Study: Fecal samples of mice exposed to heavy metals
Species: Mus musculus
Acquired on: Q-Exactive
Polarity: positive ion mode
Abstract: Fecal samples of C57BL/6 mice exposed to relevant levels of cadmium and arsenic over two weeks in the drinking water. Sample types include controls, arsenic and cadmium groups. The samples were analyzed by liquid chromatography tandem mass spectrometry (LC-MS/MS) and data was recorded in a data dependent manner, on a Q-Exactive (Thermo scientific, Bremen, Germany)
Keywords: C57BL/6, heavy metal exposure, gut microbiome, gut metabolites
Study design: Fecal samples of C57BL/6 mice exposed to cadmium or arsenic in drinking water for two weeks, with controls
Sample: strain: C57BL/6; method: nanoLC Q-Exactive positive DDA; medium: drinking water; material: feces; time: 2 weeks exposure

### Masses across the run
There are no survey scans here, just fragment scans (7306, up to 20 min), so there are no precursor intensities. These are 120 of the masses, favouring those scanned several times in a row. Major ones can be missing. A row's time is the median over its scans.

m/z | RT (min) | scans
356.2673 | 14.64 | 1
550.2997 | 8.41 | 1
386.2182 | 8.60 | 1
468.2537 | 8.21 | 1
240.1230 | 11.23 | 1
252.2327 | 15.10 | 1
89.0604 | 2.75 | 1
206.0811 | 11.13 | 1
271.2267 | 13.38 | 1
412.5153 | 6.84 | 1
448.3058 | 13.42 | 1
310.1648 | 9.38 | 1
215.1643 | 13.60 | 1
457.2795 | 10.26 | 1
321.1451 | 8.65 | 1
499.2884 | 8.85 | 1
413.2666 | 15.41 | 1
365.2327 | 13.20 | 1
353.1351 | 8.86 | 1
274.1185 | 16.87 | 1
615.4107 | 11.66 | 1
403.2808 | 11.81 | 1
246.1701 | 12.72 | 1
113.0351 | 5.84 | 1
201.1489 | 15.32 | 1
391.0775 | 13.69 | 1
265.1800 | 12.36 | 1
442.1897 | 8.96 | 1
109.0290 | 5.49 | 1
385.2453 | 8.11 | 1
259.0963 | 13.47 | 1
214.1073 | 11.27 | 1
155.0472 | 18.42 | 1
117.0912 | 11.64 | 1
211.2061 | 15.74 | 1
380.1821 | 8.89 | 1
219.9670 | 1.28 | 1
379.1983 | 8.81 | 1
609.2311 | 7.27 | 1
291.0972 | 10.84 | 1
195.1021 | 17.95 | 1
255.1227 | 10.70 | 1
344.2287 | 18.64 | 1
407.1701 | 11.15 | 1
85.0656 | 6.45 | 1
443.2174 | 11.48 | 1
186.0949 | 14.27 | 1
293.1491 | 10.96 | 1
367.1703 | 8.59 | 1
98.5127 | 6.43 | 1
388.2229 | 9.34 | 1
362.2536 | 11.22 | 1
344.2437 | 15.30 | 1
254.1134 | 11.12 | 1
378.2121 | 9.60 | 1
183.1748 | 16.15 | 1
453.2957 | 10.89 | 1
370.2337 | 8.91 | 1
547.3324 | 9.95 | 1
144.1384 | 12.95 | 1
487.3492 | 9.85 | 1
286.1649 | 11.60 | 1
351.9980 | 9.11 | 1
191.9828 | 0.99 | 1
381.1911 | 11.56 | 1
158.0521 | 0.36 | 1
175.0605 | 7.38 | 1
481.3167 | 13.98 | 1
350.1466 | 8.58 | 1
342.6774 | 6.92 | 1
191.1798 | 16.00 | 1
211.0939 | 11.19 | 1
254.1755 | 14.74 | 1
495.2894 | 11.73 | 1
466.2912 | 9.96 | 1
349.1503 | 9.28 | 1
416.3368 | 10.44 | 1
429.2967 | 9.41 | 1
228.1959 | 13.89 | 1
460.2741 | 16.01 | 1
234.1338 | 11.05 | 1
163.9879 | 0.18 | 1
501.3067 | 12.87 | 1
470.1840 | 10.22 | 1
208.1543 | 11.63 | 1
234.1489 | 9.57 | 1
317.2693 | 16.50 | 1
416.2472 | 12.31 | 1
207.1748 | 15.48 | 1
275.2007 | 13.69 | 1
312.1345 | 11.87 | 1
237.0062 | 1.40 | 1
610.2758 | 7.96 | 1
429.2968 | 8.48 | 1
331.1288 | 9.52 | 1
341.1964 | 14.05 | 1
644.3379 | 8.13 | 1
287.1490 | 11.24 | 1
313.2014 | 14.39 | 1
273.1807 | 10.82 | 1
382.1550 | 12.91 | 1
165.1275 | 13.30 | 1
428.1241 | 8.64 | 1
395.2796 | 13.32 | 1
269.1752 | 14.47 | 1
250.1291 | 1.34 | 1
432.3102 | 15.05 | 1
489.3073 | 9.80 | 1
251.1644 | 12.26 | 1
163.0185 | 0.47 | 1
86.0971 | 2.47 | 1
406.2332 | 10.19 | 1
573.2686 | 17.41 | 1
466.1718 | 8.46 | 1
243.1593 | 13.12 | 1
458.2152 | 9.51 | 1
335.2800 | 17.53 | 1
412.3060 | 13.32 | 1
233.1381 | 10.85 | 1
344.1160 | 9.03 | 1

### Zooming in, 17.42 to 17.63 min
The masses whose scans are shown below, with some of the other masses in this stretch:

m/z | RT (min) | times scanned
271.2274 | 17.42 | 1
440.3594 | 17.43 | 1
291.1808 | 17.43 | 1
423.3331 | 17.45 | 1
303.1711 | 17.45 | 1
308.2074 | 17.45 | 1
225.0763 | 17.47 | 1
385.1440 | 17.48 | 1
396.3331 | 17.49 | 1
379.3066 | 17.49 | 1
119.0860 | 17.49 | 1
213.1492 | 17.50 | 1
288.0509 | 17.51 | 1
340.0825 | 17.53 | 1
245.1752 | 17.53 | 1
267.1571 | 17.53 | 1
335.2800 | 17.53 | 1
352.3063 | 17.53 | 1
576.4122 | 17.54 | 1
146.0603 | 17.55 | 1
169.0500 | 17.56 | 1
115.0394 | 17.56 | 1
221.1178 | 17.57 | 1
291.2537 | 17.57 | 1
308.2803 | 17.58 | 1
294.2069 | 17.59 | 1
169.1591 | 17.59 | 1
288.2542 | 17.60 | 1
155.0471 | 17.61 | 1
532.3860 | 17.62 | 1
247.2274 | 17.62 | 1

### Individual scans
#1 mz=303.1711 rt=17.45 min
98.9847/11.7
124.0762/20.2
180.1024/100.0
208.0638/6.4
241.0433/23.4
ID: Ion formula probably C17H23N2O3+. The call may need more than this one scan. (p = 0.63).
Fragment ions: m/z 124.0762 C7H10NO+ (C10H13NO2 lost); m/z 180.1024 C10H14NO2+ (C7H9NO lost)
Structure candidates for C17H22N2O3 [M+H]+, most likely first: CCC1=C(C)C(=O)NC1=Cc1[nH]c(C)c(CCC(=O)O)c1C (0.11); none of these (0.89)

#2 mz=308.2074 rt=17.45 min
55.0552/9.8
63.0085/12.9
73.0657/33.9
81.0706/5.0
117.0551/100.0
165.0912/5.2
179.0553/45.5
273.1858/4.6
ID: Likely formula C14H26O6 ([M+NH4]+, ion C14H30NO6+). (p = 0.98).
Fragment ions: m/z 55.0552 C4H7+; m/z 63.0085 CH3O3+; m/z 73.0657 C4H9O+; m/z 81.0706 C6H9+; m/z 117.0551 C5H9O3+ (C9H21NO3 lost); m/z 165.0912 C10H13O2+; m/z 179.0553 C6H11O6+ (C8H19N lost)
Structure candidates for C14H26O6 [M+NH4]+, most likely first: CC(OC(=O)OC(C)(C)C)C(C)OC(=O)OC(C)(C)C (0.11); CC(C)(C)OC(=O)OCCCCOC(=O)OC(C)(C)C (in silico) (0.08); butan-2-yl 3-butan-2-yloxycarbonyloxybutan-2-yl carbonate, CCC(C)OC(=O)OC(C)C(C)OC(=O)OC(C)CC (0.04); none of these (0.77)

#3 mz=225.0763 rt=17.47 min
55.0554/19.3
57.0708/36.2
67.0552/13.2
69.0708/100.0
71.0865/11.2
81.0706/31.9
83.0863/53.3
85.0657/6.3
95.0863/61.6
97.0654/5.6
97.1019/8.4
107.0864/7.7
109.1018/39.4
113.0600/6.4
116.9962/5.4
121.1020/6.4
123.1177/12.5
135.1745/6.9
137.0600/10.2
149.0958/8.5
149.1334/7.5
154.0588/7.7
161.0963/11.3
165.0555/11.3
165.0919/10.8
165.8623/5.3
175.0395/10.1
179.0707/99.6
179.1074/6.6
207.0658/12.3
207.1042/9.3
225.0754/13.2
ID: Likely formula C11H12O5 ([M+H]+, ion C11H13O5+). (p = 0.94).
Fragment ions: m/z 55.0554 C4H7+ (C7H6O5 lost); m/z 57.0708 C4H9+ (C7H4O5 lost); m/z 67.0552 C5H7+ (C6H6O5 lost); m/z 69.0708 C5H9+ (C6H4O5 lost); m/z 81.0706 C6H9+ (C5H4O5 lost); m/z 85.0657 C5H9O+ (C6H4O4 lost); m/z 95.0863 C7H11+ (C4H2O5 lost); m/z 97.0654 C6H9O+ (C5H4O4 lost); m/z 107.0864 C8H11+ (C3H2O5 lost); m/z 109.1018 C8H13+ (C3O5 lost); m/z 113.0600 C6H9O2+ (C5H4O3 lost); m/z 137.0600 C8H9O2+ (C3H4O3 lost); m/z 165.0555 C9H9O3+ (C2H4O2 lost); m/z 175.0395 C10H7O3+; m/z 179.0707 C10H11O3+ (CH2O2 lost); m/z 207.0658 C11H11O4+ (H2O lost); m/z 225.0754 precursor

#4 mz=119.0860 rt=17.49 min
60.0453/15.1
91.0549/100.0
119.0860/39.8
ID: Ion formula C9H11+; adduct and structure open. (p = 0.99).
Fragment ions: m/z 91.0549 C7H7+ (C2H4 lost); m/z 119.0860 precursor

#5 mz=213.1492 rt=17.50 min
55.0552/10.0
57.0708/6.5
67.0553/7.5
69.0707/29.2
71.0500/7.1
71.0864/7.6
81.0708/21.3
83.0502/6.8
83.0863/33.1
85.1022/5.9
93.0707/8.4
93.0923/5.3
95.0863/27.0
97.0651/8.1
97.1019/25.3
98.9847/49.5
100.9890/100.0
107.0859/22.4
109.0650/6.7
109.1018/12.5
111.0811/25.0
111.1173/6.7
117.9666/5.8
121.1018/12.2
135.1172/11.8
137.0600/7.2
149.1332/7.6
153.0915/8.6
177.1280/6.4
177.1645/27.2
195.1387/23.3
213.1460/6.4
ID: Likely formula C12H20O3 ([M+H]+, ion C12H21O3+). (p = 0.75).
Fragment ions: m/z 55.0552 C4H7+ (C8H14O3 lost); m/z 57.0708 C4H9+ (C8H12O3 lost); m/z 67.0553 C5H7+ (C7H14O3 lost); m/z 69.0707 C5H9+ (C7H12O3 lost); m/z 71.0500 C4H7O+ (C8H14O2 lost); m/z 71.0864 C5H11+ (C7H10O3 lost); m/z 81.0708 C6H9+ (C6H12O3 lost); m/z 83.0502 C5H7O+ (C7H14O2 lost); m/z 83.0863 C6H11+ (C6H10O3 lost); m/z 85.1022 C6H13+ (C6H8O3 lost); m/z 93.0707 C7H9+ (C5H12O3 lost); m/z 95.0863 C7H11+ (C5H10O3 lost); m/z 97.0651 C6H9O+ (C6H12O2 lost); m/z 97.1019 C7H13+ (C5H8O3 lost); m/z 107.0859 C8H11+ (C4H10O3 lost); m/z 109.0650 C7H9O+ (C5H12O2 lost); m/z 109.1018 C8H13+ (C4H8O3 lost); m/z 111.0811 C7H11O+ (C5H10O2 lost); m/z 111.1173 C8H15+ (C4H6O3 lost); m/z 121.1018 C9H13+ (C3H8O3 lost); m/z 135.1172 C10H15+ (C2H6O3 lost); m/z 149.1332 C11H17+ (CH2O2 + H2O lost); m/z 153.0915 C9H13O2+ (C3H8O lost); m/z 177.1280 C12H17O+ (2 H2O lost); m/z 195.1387 C12H19O2+ (H2O lost)

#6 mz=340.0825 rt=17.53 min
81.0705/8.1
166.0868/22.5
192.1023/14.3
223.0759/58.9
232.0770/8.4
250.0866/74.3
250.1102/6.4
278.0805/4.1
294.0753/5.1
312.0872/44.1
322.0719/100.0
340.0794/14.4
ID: Likely formula C18H13NO6 ([M+H]+, ion C18H14NO6+). (p = 0.84).
Fragment ions: m/z 223.0759 C15H11O2+ (C3H3NO4 lost); m/z 232.0770 C16H10NO+ (C2H4O5 lost); m/z 250.0866 C16H12NO2+ (C2H2O4 lost); m/z 312.0872 C17H14NO5+ (CO lost); m/z 322.0719 C18H12NO5+ (H2O lost); m/z 340.0794 precursor
Structure candidates for C18H13NO6 [M+H]+, most likely first: O=C(O)c1ccc2c(c1)C(=O)N(C(Cc1ccccc1)C(=O)O)C2=O (0.18); 3,4-bis(4-hydroxyphenyl)-1H-pyrrole-2,5-dicarboxylic acid, O=C(O)c1[nH]c(C(=O)O)c(-c2ccc(O)cc2)c1-c1ccc(O)cc1 (0.10); none of these (0.72)

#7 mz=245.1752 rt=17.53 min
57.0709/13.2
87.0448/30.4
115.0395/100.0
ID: Likely formula C13H24O4 ([M+H]+, ion C13H25O4+). (p = 0.81). Class: Fatty Acyls.
Fragment ions: m/z 57.0709 C4H9+ (C9H16O4 lost); m/z 87.0448 C4H7O2+ (C9H18O2 lost); m/z 115.0395 C5H7O3+ (C8H18O lost)

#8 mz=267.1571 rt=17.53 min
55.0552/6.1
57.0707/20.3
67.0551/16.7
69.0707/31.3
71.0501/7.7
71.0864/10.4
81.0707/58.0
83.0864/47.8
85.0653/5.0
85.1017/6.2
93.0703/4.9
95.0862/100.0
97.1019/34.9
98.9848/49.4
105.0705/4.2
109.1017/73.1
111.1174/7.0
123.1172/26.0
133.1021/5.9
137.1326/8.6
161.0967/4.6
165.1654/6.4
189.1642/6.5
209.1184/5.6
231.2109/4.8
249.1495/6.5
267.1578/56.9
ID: Appears at about the same time as scan 7, and the two masses fit one molecule, C13H24O4, as [M+H]+ there and [M+Na]+ here. So this ion is probably C13H24NaO4+.
Fragment ions: m/z 55.0552 C4H7+; m/z 57.0707 C4H9+; m/z 67.0551 C5H7+; m/z 69.0707 C5H9+ (C8H15NaO4 lost); m/z 71.0501 C4H7O+ (C9H17NaO3 lost); m/z 71.0864 C5H11+ (C8H13NaO4 lost); m/z 81.0707 C6H9+ (C7H15NaO4 lost); m/z 83.0864 C6H11+ (C7H13NaO4 lost); m/z 85.0653 C5H9O+ (C8H15NaO3 lost); m/z 85.1017 C6H13+ (C7H11NaO4 lost); m/z 93.0703 C7H9+; m/z 95.0862 C7H11+ (C6H13NaO4 lost); m/z 97.1019 C7H13+ (C6H11NaO4 lost); m/z 105.0705 C8H9+; m/z 109.1017 C8H13+ (C5H11NaO4 lost); m/z 111.1174 C8H15+ (C5H9NaO4 lost); m/z 123.1172 C9H15+ (C4H9NaO4 lost); m/z 133.1021 C10H13+; m/z 137.1326 C10H17+ (C3H7NaO4 lost); m/z 161.0967 C11H13O+; m/z 165.1654 C12H21+ (CH3NaO4 lost); m/z 267.1578 precursor

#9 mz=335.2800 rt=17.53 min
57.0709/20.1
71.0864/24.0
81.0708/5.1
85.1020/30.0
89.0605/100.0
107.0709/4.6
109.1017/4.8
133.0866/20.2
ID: [M+H]+ of C18H38O5; a weak lead is 2-[2-[2-(2-decoxyethoxy)ethoxy]ethoxy]ethanol, CCCCCCCCCCOCCOCCOCCOCCO or something close to it. (p = 0.68). Class: Organooxygen compounds.
Fragment ions: m/z 57.0709 C4H9+; m/z 71.0864 C5H11+; m/z 81.0708 C6H9+; m/z 85.1020 C6H13+; m/z 107.0709 C4H11O3+; m/z 109.1017 C8H13+

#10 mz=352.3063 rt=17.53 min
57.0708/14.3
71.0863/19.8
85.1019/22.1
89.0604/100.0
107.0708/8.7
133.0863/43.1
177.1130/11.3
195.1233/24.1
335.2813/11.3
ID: Elutes with scan 9, and together they fit one molecule, C18H38O5, as [M+H]+ there and [M+NH4]+ here. The ion is then C18H42NO5+.
Fragment ions: m/z 57.0708 C4H9+; m/z 71.0863 C5H11+; m/z 85.1019 C6H13+; m/z 107.0708 C4H11O3+; m/z 195.1233 C8H19O5+ (C10H23N lost); m/z 335.2813 C18H39O5+ (NH3 lost)
Structure candidates for C18H38O5 [M+NH4]+, most likely first: 2-[2-[2-(2-decoxyethoxy)ethoxy]ethoxy]ethanol, CCCCCCCCCCOCCOCCOCCOCCO (0.32); 2-[2-[2-[2-(8-methylnonoxy)ethoxy]ethoxy]ethoxy]ethanol, CC(C)CCCCCCCOCCOCCOCCOCCO (0.05); none of these (0.63)

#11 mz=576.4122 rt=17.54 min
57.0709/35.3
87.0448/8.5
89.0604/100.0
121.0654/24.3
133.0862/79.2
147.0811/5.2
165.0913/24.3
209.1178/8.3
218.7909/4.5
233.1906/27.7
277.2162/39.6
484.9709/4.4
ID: [M+NH4]+ of C30H54O9, probably Anapoe-X-114, CC(C)(C)CC(C)(C)c1ccc(OCCOCCOCCOCCOCCOCCOCCOCCO)cc1. (p = 0.71). Class: Benzene and substituted derivatives.
Fragment ions: m/z 57.0709 C4H9+; m/z 87.0448 C4H7O2+; m/z 89.0604 C4H9O2+; m/z 121.0654 C8H9O+; m/z 133.0862 C6H13O3+; m/z 147.0811 C10H11O+; m/z 165.0913 C10H13O2+; m/z 209.1178 C12H17O3+; m/z 233.1906 C16H25O+; m/z 277.2162 C18H29O2+
Structure candidates for C30H54O9 [M+NH4]+, most likely first: Anapoe-X-114, CC(C)(C)CC(C)(C)c1ccc(OCCOCCOCCOCCOCCOCCOCCOCCO)cc1 (0.71); none of these (0.29)

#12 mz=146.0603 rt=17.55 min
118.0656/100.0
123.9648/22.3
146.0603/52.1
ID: Ion formula C9H8NO+; adduct and structure open. (p = 1.00).
Fragment ions: m/z 118.0656 C8H8N+ (CO lost); m/z 146.0603 precursor

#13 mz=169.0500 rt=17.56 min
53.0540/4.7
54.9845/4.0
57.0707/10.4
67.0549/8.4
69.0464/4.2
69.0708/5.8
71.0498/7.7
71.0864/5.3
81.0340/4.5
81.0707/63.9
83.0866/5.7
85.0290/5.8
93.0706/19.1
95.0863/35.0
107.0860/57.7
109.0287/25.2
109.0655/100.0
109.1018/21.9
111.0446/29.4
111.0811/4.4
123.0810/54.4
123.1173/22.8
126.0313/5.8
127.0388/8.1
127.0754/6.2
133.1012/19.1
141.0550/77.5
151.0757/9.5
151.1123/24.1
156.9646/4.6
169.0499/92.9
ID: Likely formula C8H8O4 ([M+H]+, ion C8H9O4+). (p = 0.92).
Fragment ions: m/z 67.0549 C5H7+ (C3H2O4 lost); m/z 69.0708 C5H9+ (C3O4 lost); m/z 71.0498 C4H7O+ (C4H2O3 lost); m/z 81.0340 C5H5O+ (C3H4O3 lost); m/z 81.0707 C6H9+ (C2O4 lost); m/z 85.0290 C4H5O2+ (C4H4O2 lost); m/z 109.0287 C6H5O2+ (C2H4O2 lost); m/z 111.0446 C6H7O2+ (C2H2O2 lost); m/z 127.0388 C6H7O3+ (C2H2O lost); m/z 141.0550 C7H9O3+ (CO lost); m/z 169.0499 precursor

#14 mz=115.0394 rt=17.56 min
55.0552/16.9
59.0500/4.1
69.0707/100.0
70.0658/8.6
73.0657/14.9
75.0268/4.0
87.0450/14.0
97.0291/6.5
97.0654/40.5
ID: Ion formula C5H7O3+; adduct and structure open. Possibly formed in the source. Much of the strong signal is not assigned to this ion.

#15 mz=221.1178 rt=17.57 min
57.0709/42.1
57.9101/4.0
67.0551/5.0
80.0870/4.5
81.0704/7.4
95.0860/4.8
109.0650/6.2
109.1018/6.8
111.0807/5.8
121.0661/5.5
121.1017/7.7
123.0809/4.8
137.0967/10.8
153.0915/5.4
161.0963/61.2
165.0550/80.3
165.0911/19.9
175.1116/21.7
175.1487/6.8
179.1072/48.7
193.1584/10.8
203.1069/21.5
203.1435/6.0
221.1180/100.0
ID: Ion formula C13H17O3+; adduct and structure open. (p = 1.00).
Fragment ions: m/z 57.0709 C4H9+ (C9H8O3 lost); m/z 67.0551 C5H7+ (C8H10O3 lost); m/z 81.0704 C6H9+ (C7H8O3 lost); m/z 95.0860 C7H11+ (C6H6O3 lost); m/z 109.0650 C7H9O+ (C6H8O2 lost); m/z 109.1018 C8H13+ (C5H4O3 lost); m/z 111.0807 C7H11O+ (C6H6O2 lost); m/z 121.0661 C8H9O+ (C5H8O2 lost); m/z 121.1017 C9H13+ (C4H4O3 lost); m/z 123.0809 C8H11O+ (C5H6O2 lost); m/z 137.0967 C9H13O+ (C4H4O2 lost); m/z 153.0915 C9H13O2+ (C4H4O lost); m/z 161.0963 C11H13O+ (C2H4O2 lost); m/z 165.0550 C9H9O3+ (C4H8 lost); m/z 165.0911 C10H13O2+ (C3H4O lost); m/z 175.1116 C12H15O+ (CH2O2 lost); m/z 179.1072 C11H15O2+ (C2H2O lost); m/z 203.1069 C13H15O2+ (H2O lost); m/z 221.1180 precursor

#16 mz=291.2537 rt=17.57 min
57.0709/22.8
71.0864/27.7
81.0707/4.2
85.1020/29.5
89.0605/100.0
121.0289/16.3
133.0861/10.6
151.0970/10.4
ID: [M+H]+ of C16H34O4; probably 2-[2-(2-decoxyethoxy)ethoxy]ethanol, CCCCCCCCCCOCCOCCOCCO or a near isomer. (p = 0.71). Class: Organooxygen compounds.
Fragment ions: m/z 57.0709 C4H9+; m/z 71.0864 C5H11+; m/z 81.0707 C6H9+; m/z 85.1020 C6H13+; m/z 151.0970 C6H15O4+ (C10H20 lost)

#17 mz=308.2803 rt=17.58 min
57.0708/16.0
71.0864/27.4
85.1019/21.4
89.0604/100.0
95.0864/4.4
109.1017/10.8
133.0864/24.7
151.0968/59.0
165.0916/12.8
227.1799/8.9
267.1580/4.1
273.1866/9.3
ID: Appears at about the same time as scan 16, and together they fit one molecule, C16H34O4, as [M+H]+ there and [M+NH4]+ here. The ion is then C16H38NO4+.
Fragment ions: m/z 57.0708 C4H9+; m/z 71.0864 C5H11+; m/z 85.1019 C6H13+; m/z 95.0864 C7H11+; m/z 109.1017 C8H13+; m/z 151.0968 C6H15O4+ (C10H23N lost)
Structure candidates for C16H34O4 [M+NH4]+, most likely first: 2-[2-(2-decoxyethoxy)ethoxy]ethanol, CCCCCCCCCCOCCOCCOCCO (0.49); 2-[2-[2-(8-methylnonoxy)ethoxy]ethoxy]ethanol, CC(C)CCCCCCCOCCOCCOCCO (0.14); 2-[2-[2-(3-methylnonoxy)ethoxy]ethoxy]ethanol, CCCCCCC(C)CCOCCOCCOCCO (0.06); 2-[2-[2-(7-methylnonoxy)ethoxy]ethoxy]ethanol, CCC(C)CCCCCCOCCOCCOCCO (0.04); none of these (0.27)

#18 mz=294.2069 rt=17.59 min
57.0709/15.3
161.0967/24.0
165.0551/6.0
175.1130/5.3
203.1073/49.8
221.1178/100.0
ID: Ion formula C17H28NO3+; adduct and structure open. (p = 1.00). Class: Benzene and substituted derivatives.
Fragment ions: m/z 57.0709 C4H9+; m/z 161.0967 C11H13O+ (C6H15NO2 lost); m/z 165.0551 C9H9O3+ (C8H19N lost); m/z 175.1130 C12H15O+ (C5H13NO2 lost); m/z 221.1178 C13H17O3+ (C4H11N lost)

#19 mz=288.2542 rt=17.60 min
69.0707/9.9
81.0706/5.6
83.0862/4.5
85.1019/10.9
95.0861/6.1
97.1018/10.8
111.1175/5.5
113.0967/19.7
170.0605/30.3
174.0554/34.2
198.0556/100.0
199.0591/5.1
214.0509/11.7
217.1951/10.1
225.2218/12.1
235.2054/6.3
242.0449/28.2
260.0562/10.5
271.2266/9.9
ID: Likely formula C16H30O3 ([M+NH4]+, ion C16H34NO3+). Much of the strong signal is not assigned to this ion.

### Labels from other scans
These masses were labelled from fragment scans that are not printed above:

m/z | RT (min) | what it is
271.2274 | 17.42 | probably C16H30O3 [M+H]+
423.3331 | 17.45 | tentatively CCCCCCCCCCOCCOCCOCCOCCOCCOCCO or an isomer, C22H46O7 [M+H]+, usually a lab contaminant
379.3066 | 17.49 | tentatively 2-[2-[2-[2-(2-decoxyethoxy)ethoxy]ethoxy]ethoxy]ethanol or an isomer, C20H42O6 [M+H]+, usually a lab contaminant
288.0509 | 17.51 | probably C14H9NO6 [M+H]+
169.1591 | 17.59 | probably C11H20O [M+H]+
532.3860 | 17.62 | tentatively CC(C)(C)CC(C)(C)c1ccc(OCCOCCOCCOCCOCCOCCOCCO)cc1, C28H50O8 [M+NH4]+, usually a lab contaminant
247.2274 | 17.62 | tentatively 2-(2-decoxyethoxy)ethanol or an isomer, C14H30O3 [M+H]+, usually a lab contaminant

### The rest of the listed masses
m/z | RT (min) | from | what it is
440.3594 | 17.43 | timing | probably [M+NH4]+ of the molecule that gives 423.3331 (tentatively CCCCCCCCCCOCCOCCOCCOCCOCCOCCO or an isomer), usually a lab contaminant
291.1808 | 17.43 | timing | probably [M+H]+ of the molecule that gives 308.2074 (C14H26O6)
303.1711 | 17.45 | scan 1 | tentatively C17H23N2O3+
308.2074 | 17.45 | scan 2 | probably C14H26O6 [M+NH4]+
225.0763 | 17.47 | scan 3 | probably C11H12O5 [M+H]+
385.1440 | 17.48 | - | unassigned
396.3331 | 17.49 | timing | probably [M+NH4]+ of the molecule that gives 379.3066 (C20H42O6), usually a lab contaminant
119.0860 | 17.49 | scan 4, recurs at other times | C9H11+ (perhaps background, or a peak's tail)
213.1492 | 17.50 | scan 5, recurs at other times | probably C12H20O3 [M+H]+ (perhaps background, or a peak's tail)
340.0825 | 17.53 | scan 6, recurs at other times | probably C18H13NO6 [M+H]+ (perhaps background, or a peak's tail)
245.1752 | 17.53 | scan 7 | probably C13H24O4 [M+H]+
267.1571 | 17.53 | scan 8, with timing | probably [M+Na]+ of the molecule that gives 245.1752 (C13H24O4)
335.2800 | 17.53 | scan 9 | tentatively 2-[2-[2-(2-decoxyethoxy)ethoxy]ethoxy]ethanol or an isomer, C18H38O5 [M+H]+, usually a lab contaminant
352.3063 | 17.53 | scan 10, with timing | probably [M+NH4]+ of the molecule that gives 335.2800 (C18H38O5), usually a lab contaminant
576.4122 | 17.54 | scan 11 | likely Anapoe-X-114, C30H54O9 [M+NH4]+, usually a lab contaminant
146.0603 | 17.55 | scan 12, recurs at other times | C9H8NO+ (perhaps background, or a peak's tail)
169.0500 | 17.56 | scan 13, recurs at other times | probably C8H8O4 [M+H]+ (perhaps background, or a peak's tail)
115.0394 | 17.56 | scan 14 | probably C5H7O3+ (the spectrum may be mixed)
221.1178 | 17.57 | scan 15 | C13H17O3+
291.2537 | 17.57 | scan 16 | likely 2-[2-(2-decoxyethoxy)ethoxy]ethanol or an isomer, C16H34O4 [M+H]+, usually a lab contaminant
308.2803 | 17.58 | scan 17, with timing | probably [M+NH4]+ of the molecule that gives 291.2537 (likely 2-[2-(2-decoxyethoxy)ethoxy]ethanol or an isomer), usually a lab contaminant
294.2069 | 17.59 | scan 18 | C17H28NO3+
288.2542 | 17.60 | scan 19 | probably C16H30O3 [M+NH4]+ (the spectrum may be mixed)
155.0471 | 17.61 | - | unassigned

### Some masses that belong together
- At 17.45 min, 2 masses probably come from one molecule, tentatively CCCCCCCCCCOCCOCCOCCOCCOCCOCCO or an isomer (C22H46O7), usually a lab contaminant: 423.3331 [M+H]+ and 440.3594 [M+NH4]+.
- At 17.45 min, 2 masses probably come from one molecule, C14H26O6: 308.2074 [M+NH4]+ and 291.1808 [M+H]+.
- At 17.49 min, 2 masses probably come from one molecule, tentatively 2-[2-[2-[2-(2-decoxyethoxy)ethoxy]ethoxy]ethoxy]ethanol or an isomer (C20H42O6), usually a lab contaminant: 379.3066 [M+H]+ and 396.3331 [M+NH4]+.
- At 17.53 min, 2 masses probably come from one molecule, C13H24O4: 245.1752 [M+H]+ and 267.1571 [M+Na]+.
- At 17.53 min, 2 masses probably come from one molecule, tentatively 2-[2-[2-(2-decoxyethoxy)ethoxy]ethoxy]ethanol or an isomer (C18H38O5), usually a lab contaminant: 335.2800 [M+H]+ and 352.3063 [M+NH4]+.
- At 17.57 min, 2 masses probably come from one molecule, likely 2-[2-(2-decoxyethoxy)ethoxy]ethanol or an isomer (C16H34O4), usually a lab contaminant: 291.2537 [M+H]+ and 308.2803 [M+NH4]+.